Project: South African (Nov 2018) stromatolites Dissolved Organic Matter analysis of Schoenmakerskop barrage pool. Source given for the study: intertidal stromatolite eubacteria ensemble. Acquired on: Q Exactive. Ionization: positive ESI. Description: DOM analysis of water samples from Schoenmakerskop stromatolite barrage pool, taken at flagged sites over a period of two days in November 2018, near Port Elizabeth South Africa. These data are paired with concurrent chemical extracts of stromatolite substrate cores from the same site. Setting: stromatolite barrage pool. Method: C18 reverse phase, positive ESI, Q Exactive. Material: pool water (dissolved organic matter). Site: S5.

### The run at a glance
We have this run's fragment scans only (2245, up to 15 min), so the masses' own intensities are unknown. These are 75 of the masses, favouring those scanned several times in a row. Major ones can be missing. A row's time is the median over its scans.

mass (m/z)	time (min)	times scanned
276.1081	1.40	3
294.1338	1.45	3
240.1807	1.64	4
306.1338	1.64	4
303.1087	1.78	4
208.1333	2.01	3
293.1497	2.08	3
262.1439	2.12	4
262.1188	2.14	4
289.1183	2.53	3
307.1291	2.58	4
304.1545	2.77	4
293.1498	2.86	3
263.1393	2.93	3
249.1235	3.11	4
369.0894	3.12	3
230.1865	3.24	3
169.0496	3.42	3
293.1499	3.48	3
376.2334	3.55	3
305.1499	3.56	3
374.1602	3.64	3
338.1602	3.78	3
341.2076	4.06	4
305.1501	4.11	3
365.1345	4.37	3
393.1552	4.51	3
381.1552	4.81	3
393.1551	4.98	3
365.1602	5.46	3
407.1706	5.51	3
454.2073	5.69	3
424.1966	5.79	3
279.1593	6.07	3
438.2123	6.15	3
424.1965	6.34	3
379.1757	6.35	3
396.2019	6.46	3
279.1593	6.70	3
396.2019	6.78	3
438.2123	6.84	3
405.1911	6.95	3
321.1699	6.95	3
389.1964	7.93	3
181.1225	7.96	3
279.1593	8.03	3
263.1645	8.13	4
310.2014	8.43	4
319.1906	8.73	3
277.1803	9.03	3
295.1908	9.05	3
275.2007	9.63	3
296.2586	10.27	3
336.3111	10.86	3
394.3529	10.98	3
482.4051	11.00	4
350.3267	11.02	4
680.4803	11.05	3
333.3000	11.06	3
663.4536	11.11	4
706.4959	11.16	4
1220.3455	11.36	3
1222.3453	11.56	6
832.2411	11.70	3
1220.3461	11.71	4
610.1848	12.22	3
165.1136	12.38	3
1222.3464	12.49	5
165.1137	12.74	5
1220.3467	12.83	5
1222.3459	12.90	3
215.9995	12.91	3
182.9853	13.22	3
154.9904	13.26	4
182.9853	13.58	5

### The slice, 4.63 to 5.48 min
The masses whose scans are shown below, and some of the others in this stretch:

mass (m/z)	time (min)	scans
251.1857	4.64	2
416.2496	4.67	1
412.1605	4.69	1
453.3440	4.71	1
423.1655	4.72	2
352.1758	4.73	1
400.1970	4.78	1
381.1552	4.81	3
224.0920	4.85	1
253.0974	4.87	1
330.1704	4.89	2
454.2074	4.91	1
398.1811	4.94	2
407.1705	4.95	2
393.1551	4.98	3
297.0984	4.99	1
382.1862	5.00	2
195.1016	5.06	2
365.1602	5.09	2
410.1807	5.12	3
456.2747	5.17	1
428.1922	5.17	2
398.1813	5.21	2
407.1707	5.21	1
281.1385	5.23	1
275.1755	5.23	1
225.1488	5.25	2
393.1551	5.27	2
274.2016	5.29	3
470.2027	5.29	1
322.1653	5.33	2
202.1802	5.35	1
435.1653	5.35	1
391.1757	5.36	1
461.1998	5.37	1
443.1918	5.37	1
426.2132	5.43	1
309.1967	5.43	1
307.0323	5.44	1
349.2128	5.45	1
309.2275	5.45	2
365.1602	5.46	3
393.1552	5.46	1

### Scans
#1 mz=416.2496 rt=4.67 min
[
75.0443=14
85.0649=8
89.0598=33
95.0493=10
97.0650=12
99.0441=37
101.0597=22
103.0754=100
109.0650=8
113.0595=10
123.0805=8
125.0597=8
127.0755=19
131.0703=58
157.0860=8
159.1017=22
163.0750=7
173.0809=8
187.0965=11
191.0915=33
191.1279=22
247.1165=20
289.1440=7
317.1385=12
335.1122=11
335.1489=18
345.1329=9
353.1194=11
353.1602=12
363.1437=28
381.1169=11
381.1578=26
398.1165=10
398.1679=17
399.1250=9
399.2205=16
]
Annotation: Ion C17H38NO10+, likely [M+NH4]+ of C17H34O10; structure open.
Peak formulas, by exact mass:
m/z 191.1279 C9H19O4+
m/z 191.0915 C8H15O5+
m/z 187.0965 C9H15O4+
m/z 173.0809 C8H13O4+
m/z 163.0750 C10H11O2+
m/z 159.1017 C8H15O3+
m/z 157.0860 C8H13O3+
m/z 131.0703 C6H11O3+
m/z 127.0755 C7H11O2+
m/z 125.0597 C7H9O2+
m/z 113.0595 C6H9O2+
m/z 109.0650 C7H9O+
m/z 103.0754 C5H11O2+
m/z 101.0597 C5H9O2+
m/z 99.0441 C5H7O2+
m/z 97.0650 C6H9O+
m/z 95.0493 C6H7O+
m/z 89.0598 C4H9O2+
m/z 85.0649 C5H9O+
m/z 75.0443 C3H7O2+

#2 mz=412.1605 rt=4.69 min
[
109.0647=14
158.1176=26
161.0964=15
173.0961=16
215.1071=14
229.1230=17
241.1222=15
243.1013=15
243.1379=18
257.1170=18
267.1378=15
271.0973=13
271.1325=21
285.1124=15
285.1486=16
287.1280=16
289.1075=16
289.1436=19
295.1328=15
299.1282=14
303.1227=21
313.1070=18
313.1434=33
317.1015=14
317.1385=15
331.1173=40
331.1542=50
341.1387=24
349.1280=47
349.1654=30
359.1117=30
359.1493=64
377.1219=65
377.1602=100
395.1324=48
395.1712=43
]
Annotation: By mass alone: 158.1176 C8H16NO2+, 109.0647 C7H9O+.

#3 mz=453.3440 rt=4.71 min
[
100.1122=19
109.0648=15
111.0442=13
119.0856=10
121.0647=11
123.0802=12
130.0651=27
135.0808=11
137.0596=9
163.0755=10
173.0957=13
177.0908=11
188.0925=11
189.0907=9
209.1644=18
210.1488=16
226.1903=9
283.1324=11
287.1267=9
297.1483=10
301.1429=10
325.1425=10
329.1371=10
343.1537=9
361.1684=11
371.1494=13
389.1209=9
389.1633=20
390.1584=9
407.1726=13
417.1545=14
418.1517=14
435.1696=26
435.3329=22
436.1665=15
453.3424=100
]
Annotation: Best ion formula, uncertain: C24H45N4O4+.
Peak formulas, by exact mass:
m/z 453.3424 C24H45N4O4+ precursor
m/z 435.3329 C24H43N4O3+ (H2O lost)
m/z 210.1488 C12H20NO2+
m/z 209.1644 C12H21N2O+
m/z 189.0907 C12H13O2+
m/z 188.0925 C8H14NO4+
m/z 177.0908 C11H13O2+
m/z 173.0957 C12H13O+
m/z 163.0755 C10H11O2+
m/z 137.0596 C8H9O2+
m/z 130.0651 C9H8N+
m/z 121.0647 C8H9O+
m/z 119.0856 C9H11+
m/z 111.0442 C6H7O2+
m/z 109.0648 C7H9O+
m/z 100.1122 C6H14N+

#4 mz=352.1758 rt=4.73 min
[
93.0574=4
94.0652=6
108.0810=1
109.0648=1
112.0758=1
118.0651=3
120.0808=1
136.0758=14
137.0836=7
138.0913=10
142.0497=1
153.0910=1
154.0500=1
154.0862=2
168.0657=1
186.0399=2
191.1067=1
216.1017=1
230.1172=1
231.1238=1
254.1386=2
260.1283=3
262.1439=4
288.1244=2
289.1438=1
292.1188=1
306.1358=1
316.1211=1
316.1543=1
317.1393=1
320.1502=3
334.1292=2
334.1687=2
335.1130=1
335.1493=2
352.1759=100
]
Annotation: The ion is C18H26NO6+.
Peak formulas, by exact mass:
m/z 352.1759 C18H26NO6+ precursor
m/z 335.1493 C18H23O6+ (NH3 lost)
m/z 320.1502 C17H22NO5+ (CH4O lost)
m/z 317.1393 C18H21O5+ (H2O + NH3 lost)
m/z 316.1543 C18H22NO4+ (2 H2O lost)
m/z 292.1188 C15H18NO5+ (C3H8O lost)
m/z 289.1438 C17H21O4+ (CH5NO2 lost)
m/z 262.1439 C15H20NO3+ (C3H6O3 lost)
m/z 260.1283 C15H18NO3+ (C3H8O3 lost)
m/z 254.1386 C13H20NO4+ (C5H6O2 lost)
m/z 230.1172 C14H16NO2+
m/z 216.1017 C13H14NO2+
m/z 191.1067 C12H15O2+
m/z 186.0399 C7H8NO5+
m/z 168.0657 C8H10NO3+
m/z 154.0862 C8H12NO2+
m/z 154.0500 C7H8NO3+
m/z 153.0910 C9H13O2+
m/z 142.0497 C6H8NO3+
m/z 138.0913 C8H12NO+
m/z 137.0836 C8H11NO+•
m/z 136.0758 C8H10NO+
m/z 120.0808 C8H10N+
m/z 118.0651 C8H8N+
m/z 112.0758 C6H10NO+
m/z 109.0648 C7H9O+
m/z 108.0810 C7H10N+
m/z 94.0652 C6H8N+
m/z 93.0574 C6H7N+•

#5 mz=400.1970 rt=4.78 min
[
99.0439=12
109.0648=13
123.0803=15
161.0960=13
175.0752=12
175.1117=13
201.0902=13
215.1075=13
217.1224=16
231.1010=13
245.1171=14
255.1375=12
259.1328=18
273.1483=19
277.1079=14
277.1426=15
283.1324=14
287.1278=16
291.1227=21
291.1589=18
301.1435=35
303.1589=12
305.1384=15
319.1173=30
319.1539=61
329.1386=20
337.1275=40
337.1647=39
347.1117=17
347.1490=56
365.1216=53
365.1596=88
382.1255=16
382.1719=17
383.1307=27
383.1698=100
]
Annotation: Ion C19H30NO8+, likely [M+NH4]+ of C19H26O8; structure open.
Peak formulas, by exact mass:
m/z 383.1698 C19H27O8+ (NH3 lost)
m/z 365.1596 C19H25O7+ (H2O + NH3 lost)
m/z 347.1490 C19H23O6+ (2 H2O + NH3 lost)
m/z 337.1647 C18H25O6+ (CH5NO2 lost)
m/z 337.1275 C17H21O7+
m/z 329.1386 C19H21O5+
m/z 319.1539 C18H23O5+
m/z 319.1173 C17H19O6+
m/z 305.1384 C17H21O5+
m/z 303.1589 C18H23O4+
m/z 301.1435 C18H21O4+
m/z 291.1589 C17H23O4+
m/z 291.1227 C16H19O5+
m/z 287.1278 C17H19O4+
m/z 283.1324 C18H19O3+
m/z 277.1426 C16H21O4+
m/z 273.1483 C17H21O3+
m/z 259.1328 C16H19O3+
m/z 255.1375 C17H19O2+
m/z 217.1224 C14H17O2+
m/z 215.1075 C14H15O2+
m/z 201.0902 C13H13O2+
m/z 175.1117 C12H15O+
m/z 175.0752 C11H11O2+
m/z 161.0960 C11H13O+
m/z 109.0648 C7H9O+
m/z 99.0439 C5H7O2+

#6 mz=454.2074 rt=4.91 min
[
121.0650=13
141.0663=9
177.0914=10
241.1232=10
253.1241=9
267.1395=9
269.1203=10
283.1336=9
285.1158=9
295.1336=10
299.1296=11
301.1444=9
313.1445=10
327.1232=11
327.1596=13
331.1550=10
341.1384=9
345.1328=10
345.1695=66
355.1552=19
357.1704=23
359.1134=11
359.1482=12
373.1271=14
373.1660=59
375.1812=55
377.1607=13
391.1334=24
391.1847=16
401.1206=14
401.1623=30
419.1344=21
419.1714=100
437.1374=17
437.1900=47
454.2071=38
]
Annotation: Ion C22H32NO9+, likely [M+NH4]+ of C22H28O9; structure open.
Peak formulas, by exact mass:
m/z 454.2071 C22H32NO9+ precursor
m/z 419.1714 C22H27O8+ (H2O + NH3 lost)
m/z 391.1847 C17H29NO9+•
m/z 377.1607 C20H25O7+ (C2H7NO2 lost)
m/z 375.1812 C21H27O6+ (CH5NO3 lost)
m/z 373.1271 C20H21O7+
m/z 359.1482 C20H23O6+
m/z 359.1134 C19H19O7+
m/z 357.1704 C21H25O5+
m/z 355.1552 C21H23O5+
m/z 345.1695 C20H25O5+
m/z 345.1328 C19H21O6+
m/z 341.1384 C20H21O5+
m/z 331.1550 C19H23O5+
m/z 327.1596 C20H23O4+
m/z 327.1232 C19H19O5+
m/z 313.1445 C19H21O4+
m/z 301.1444 C18H21O4+
m/z 295.1336 C19H19O3+
m/z 241.1232 C16H17O2+
m/z 177.0914 C11H13O2+
m/z 121.0650 C8H9O+

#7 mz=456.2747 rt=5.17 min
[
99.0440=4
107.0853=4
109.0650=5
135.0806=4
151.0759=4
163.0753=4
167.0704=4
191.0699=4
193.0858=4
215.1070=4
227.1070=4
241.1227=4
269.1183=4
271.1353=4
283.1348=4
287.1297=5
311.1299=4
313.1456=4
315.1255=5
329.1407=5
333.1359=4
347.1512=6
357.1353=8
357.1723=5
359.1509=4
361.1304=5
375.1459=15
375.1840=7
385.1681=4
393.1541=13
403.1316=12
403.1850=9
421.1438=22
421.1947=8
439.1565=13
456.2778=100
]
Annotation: By mass alone: 167.0704 C9H11O3+, 109.0650 C7H9O+, 107.0853 C8H11+, 99.0440 C5H7O2+.

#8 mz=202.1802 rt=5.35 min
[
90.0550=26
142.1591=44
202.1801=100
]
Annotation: Ion C11H24NO2+, likely [M+H]+ of C11H23NO2; structure open. Likely class: Carboxylic acids and derivatives.
Peak formulas, by exact mass:
m/z 202.1801 C11H24NO2+ precursor
m/z 142.1591 C9H20N+ (C2H4O2 lost)
m/z 90.0550 C3H8NO2+

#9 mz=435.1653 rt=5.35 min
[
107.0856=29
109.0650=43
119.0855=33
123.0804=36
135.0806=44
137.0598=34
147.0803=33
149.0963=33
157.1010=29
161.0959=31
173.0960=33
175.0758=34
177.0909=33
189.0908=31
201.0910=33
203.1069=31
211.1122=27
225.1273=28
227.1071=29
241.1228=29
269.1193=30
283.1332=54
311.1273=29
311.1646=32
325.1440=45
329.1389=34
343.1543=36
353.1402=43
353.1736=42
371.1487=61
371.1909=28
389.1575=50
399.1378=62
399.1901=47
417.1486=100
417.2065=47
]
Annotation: Ion C22H27O9+, likely [M+H]+ of C22H26O9; structure open.
Peak formulas, by exact mass:
m/z 371.1487 C21H23O6+ (CH2O2 + H2O lost)
m/z 343.1543 C20H23O5+ (C2H4O4 lost)
m/z 329.1389 C19H21O5+
m/z 325.1440 C20H21O4+
m/z 311.1646 C20H23O3+
m/z 311.1273 C19H19O4+
m/z 283.1332 C18H19O3+
m/z 241.1228 C16H17O2+
m/z 227.1071 C15H15O2+
m/z 225.1273 C16H17O+
m/z 211.1122 C15H15O+
m/z 203.1069 C13H15O2+
m/z 201.0910 C13H13O2+
m/z 189.0908 C12H13O2+
m/z 177.0909 C11H13O2+
m/z 175.0758 C11H11O2+
m/z 173.0960 C12H13O+
m/z 161.0959 C11H13O+
m/z 157.1010 C12H13+
m/z 149.0963 C10H13O+
m/z 147.0803 C10H11O+
m/z 137.0598 C8H9O2+
m/z 119.0855 C9H11+
m/z 109.0650 C7H9O+
m/z 107.0856 C8H11+

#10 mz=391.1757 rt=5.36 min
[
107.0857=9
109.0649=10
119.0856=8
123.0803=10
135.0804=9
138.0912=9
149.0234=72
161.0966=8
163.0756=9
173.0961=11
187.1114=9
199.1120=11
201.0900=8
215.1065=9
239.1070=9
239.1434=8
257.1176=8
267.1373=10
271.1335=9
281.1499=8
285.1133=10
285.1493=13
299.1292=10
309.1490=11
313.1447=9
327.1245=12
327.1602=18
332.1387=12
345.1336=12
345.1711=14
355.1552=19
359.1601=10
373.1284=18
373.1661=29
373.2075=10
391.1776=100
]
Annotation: Candidate ion formulas, none certain: C22H23N4O3+ 0.13. Neutral losses: 2 H2O to 355.1552, CH2O2 to 345.1711, C2H6O to 345.1336, CH2O2 + H2O to 327.1602. By mass alone: 138.0912 C8H12NO+, 119.0856 C9H11+, 109.0649 C7H9O+, 107.0857 C8H11+.

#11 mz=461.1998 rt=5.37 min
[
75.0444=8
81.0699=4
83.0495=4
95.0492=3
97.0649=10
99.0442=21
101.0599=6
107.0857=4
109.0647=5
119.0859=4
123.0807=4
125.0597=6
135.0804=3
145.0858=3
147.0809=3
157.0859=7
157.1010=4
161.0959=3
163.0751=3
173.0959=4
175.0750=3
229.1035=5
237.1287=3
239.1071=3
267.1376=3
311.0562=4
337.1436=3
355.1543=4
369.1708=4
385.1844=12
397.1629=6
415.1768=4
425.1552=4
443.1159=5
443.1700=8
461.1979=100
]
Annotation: Ion C19H34NaO11+, likely [M+Na]+ of C19H34O11; structure open. This ion alone may not settle the call.
Peak formulas, by exact mass:
m/z 461.1979 C19H34NaO11+ precursor
m/z 385.1844 C17H30NaO8+ (C2H4O3 lost)
m/z 239.1071 C16H15O2+
m/z 175.0750 C11H11O2+
m/z 173.0959 C12H13O+
m/z 163.0751 C10H11O2+
m/z 161.0959 C11H13O+
m/z 157.1010 C12H13+
m/z 157.0859 C8H13O3+
m/z 147.0809 C10H11O+
m/z 145.0858 C7H13O3+
m/z 125.0597 C7H9O2+
m/z 119.0859 C9H11+
m/z 109.0647 C7H9O+
m/z 107.0857 C8H11+
m/z 101.0599 C5H9O2+
m/z 99.0442 C5H7O2+
m/z 97.0649 C6H9O+
m/z 95.0492 C6H7O+
m/z 83.0495 C5H7O+
m/z 81.0699 C6H9+
m/z 75.0444 C3H7O2+

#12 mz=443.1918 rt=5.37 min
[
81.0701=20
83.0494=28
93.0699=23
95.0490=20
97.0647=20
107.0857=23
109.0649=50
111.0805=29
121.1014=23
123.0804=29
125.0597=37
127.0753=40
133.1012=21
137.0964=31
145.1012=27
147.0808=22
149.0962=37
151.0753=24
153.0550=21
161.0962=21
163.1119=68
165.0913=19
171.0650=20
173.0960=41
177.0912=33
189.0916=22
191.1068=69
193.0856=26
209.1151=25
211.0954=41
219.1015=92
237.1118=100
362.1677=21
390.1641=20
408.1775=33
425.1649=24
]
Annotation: Ion C21H31O10+, likely [M+H]+ of C21H30O10; structure open.
Peak formulas, by exact mass:
m/z 408.1775 C21H28O8+•
m/z 237.1118 C13H17O4+
m/z 219.1015 C13H15O3+
m/z 193.0856 C11H13O3+
m/z 191.1068 C12H15O2+
m/z 189.0916 C12H13O2+
m/z 177.0912 C11H13O2+
m/z 173.0960 C12H13O+
m/z 171.0650 C8H11O4+
m/z 165.0913 C10H13O2+
m/z 163.1119 C11H15O+
m/z 161.0962 C11H13O+
m/z 153.0550 C8H9O3+
m/z 151.0753 C9H11O2+
m/z 149.0962 C10H13O+
m/z 147.0808 C10H11O+
m/z 145.1012 C11H13+
m/z 137.0964 C9H13O+
m/z 127.0753 C7H11O2+
m/z 125.0597 C7H9O2+
m/z 111.0805 C7H11O+
m/z 109.0649 C7H9O+
m/z 107.0857 C8H11+
m/z 97.0647 C6H9O+
m/z 95.0490 C6H7O+
m/z 93.0699 C7H9+
m/z 83.0494 C5H7O+
m/z 81.0701 C6H9+

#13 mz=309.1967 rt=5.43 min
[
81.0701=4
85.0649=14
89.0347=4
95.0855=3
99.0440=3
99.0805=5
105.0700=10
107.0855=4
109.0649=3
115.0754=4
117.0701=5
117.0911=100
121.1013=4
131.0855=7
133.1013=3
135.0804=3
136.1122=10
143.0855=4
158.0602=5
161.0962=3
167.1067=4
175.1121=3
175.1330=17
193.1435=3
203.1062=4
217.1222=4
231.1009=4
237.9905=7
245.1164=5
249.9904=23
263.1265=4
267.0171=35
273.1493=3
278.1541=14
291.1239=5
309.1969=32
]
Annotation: Neutral losses: CH5N to 278.1541. By mass alone: 136.1122 C9H14N+, 131.0855 C10H11+, 105.0700 C8H9+, 85.0649 C5H9O+.

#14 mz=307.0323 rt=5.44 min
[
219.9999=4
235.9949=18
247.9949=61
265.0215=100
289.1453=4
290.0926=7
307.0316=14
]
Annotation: Best ion formula, uncertain: C12H11N4O2S2+.
Peak formulas, by exact mass:
m/z 307.0316 C12H11N4O2S2+ precursor
m/z 265.0215 C10H9N4OS2+ (C2H2O lost)
m/z 247.9949 C10H6N3OS2+ (C2H5NO lost)
m/z 235.9949 C9H6N3OS2+ (C3H5NO lost)

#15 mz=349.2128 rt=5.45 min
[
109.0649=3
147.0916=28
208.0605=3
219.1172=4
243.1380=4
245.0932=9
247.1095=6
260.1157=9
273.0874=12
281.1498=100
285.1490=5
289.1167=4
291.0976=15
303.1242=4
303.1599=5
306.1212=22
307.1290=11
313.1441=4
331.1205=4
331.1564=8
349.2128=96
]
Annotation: The ion is C19H29N2O4+. This scan alone may not settle the call.
Peak formulas, by exact mass:
m/z 349.2128 C19H29N2O4+ precursor
m/z 303.1599 C18H23O4+ (CH6N2 lost)
m/z 285.1490 C18H21O3+
m/z 281.1498 C14H21N2O4+ (C5H8 lost)
m/z 147.0916 C9H11N2+

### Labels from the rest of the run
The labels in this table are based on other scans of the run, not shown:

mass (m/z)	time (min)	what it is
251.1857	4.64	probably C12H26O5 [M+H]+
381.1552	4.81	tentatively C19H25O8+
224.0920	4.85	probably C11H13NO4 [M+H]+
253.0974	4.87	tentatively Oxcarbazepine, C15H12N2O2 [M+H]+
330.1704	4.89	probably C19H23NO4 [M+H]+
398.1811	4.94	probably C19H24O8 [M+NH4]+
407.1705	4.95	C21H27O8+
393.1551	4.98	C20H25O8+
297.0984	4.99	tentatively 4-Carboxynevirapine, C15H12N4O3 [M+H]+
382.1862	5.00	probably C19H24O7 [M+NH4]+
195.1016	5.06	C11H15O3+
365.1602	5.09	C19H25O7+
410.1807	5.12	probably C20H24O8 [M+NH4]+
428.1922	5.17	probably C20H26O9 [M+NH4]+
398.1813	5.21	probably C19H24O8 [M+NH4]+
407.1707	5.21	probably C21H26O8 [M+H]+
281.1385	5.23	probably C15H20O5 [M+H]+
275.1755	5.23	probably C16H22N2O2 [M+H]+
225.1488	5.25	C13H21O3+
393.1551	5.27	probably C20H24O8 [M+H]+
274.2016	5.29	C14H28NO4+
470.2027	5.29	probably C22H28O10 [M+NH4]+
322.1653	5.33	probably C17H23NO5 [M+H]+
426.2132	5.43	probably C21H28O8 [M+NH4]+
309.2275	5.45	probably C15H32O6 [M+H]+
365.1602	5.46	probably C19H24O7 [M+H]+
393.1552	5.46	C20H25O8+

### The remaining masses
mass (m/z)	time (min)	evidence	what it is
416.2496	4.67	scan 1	probably C17H34O10 [M+NH4]+
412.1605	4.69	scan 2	not assigned
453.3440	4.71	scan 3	tentatively C24H45N4O4+
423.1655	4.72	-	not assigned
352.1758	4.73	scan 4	C18H26NO6+
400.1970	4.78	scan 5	probably C19H26O8 [M+NH4]+
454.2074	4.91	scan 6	probably C22H28O9 [M+NH4]+
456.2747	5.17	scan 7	not assigned
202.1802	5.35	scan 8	probably C11H23NO2 [M+H]+
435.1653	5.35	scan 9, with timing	probably [M+H-H2O]+ of the molecule that gives 470.2027 (C22H28O10)
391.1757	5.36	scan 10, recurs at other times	not assigned (perhaps background, or a peak's tail)
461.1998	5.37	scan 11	probably C19H34O11 [M+Na]+
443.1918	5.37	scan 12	probably C21H30O10 [M+H]+
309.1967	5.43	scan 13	not assigned
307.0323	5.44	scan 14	tentatively C12H11N4O2S2+
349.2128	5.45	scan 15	probably C19H29N2O4+

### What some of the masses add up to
- At 5.29 min, 2 masses probably come from one molecule, C22H28O10: 470.2027 [M+NH4]+ and 435.1653 [M+H-H2O]+.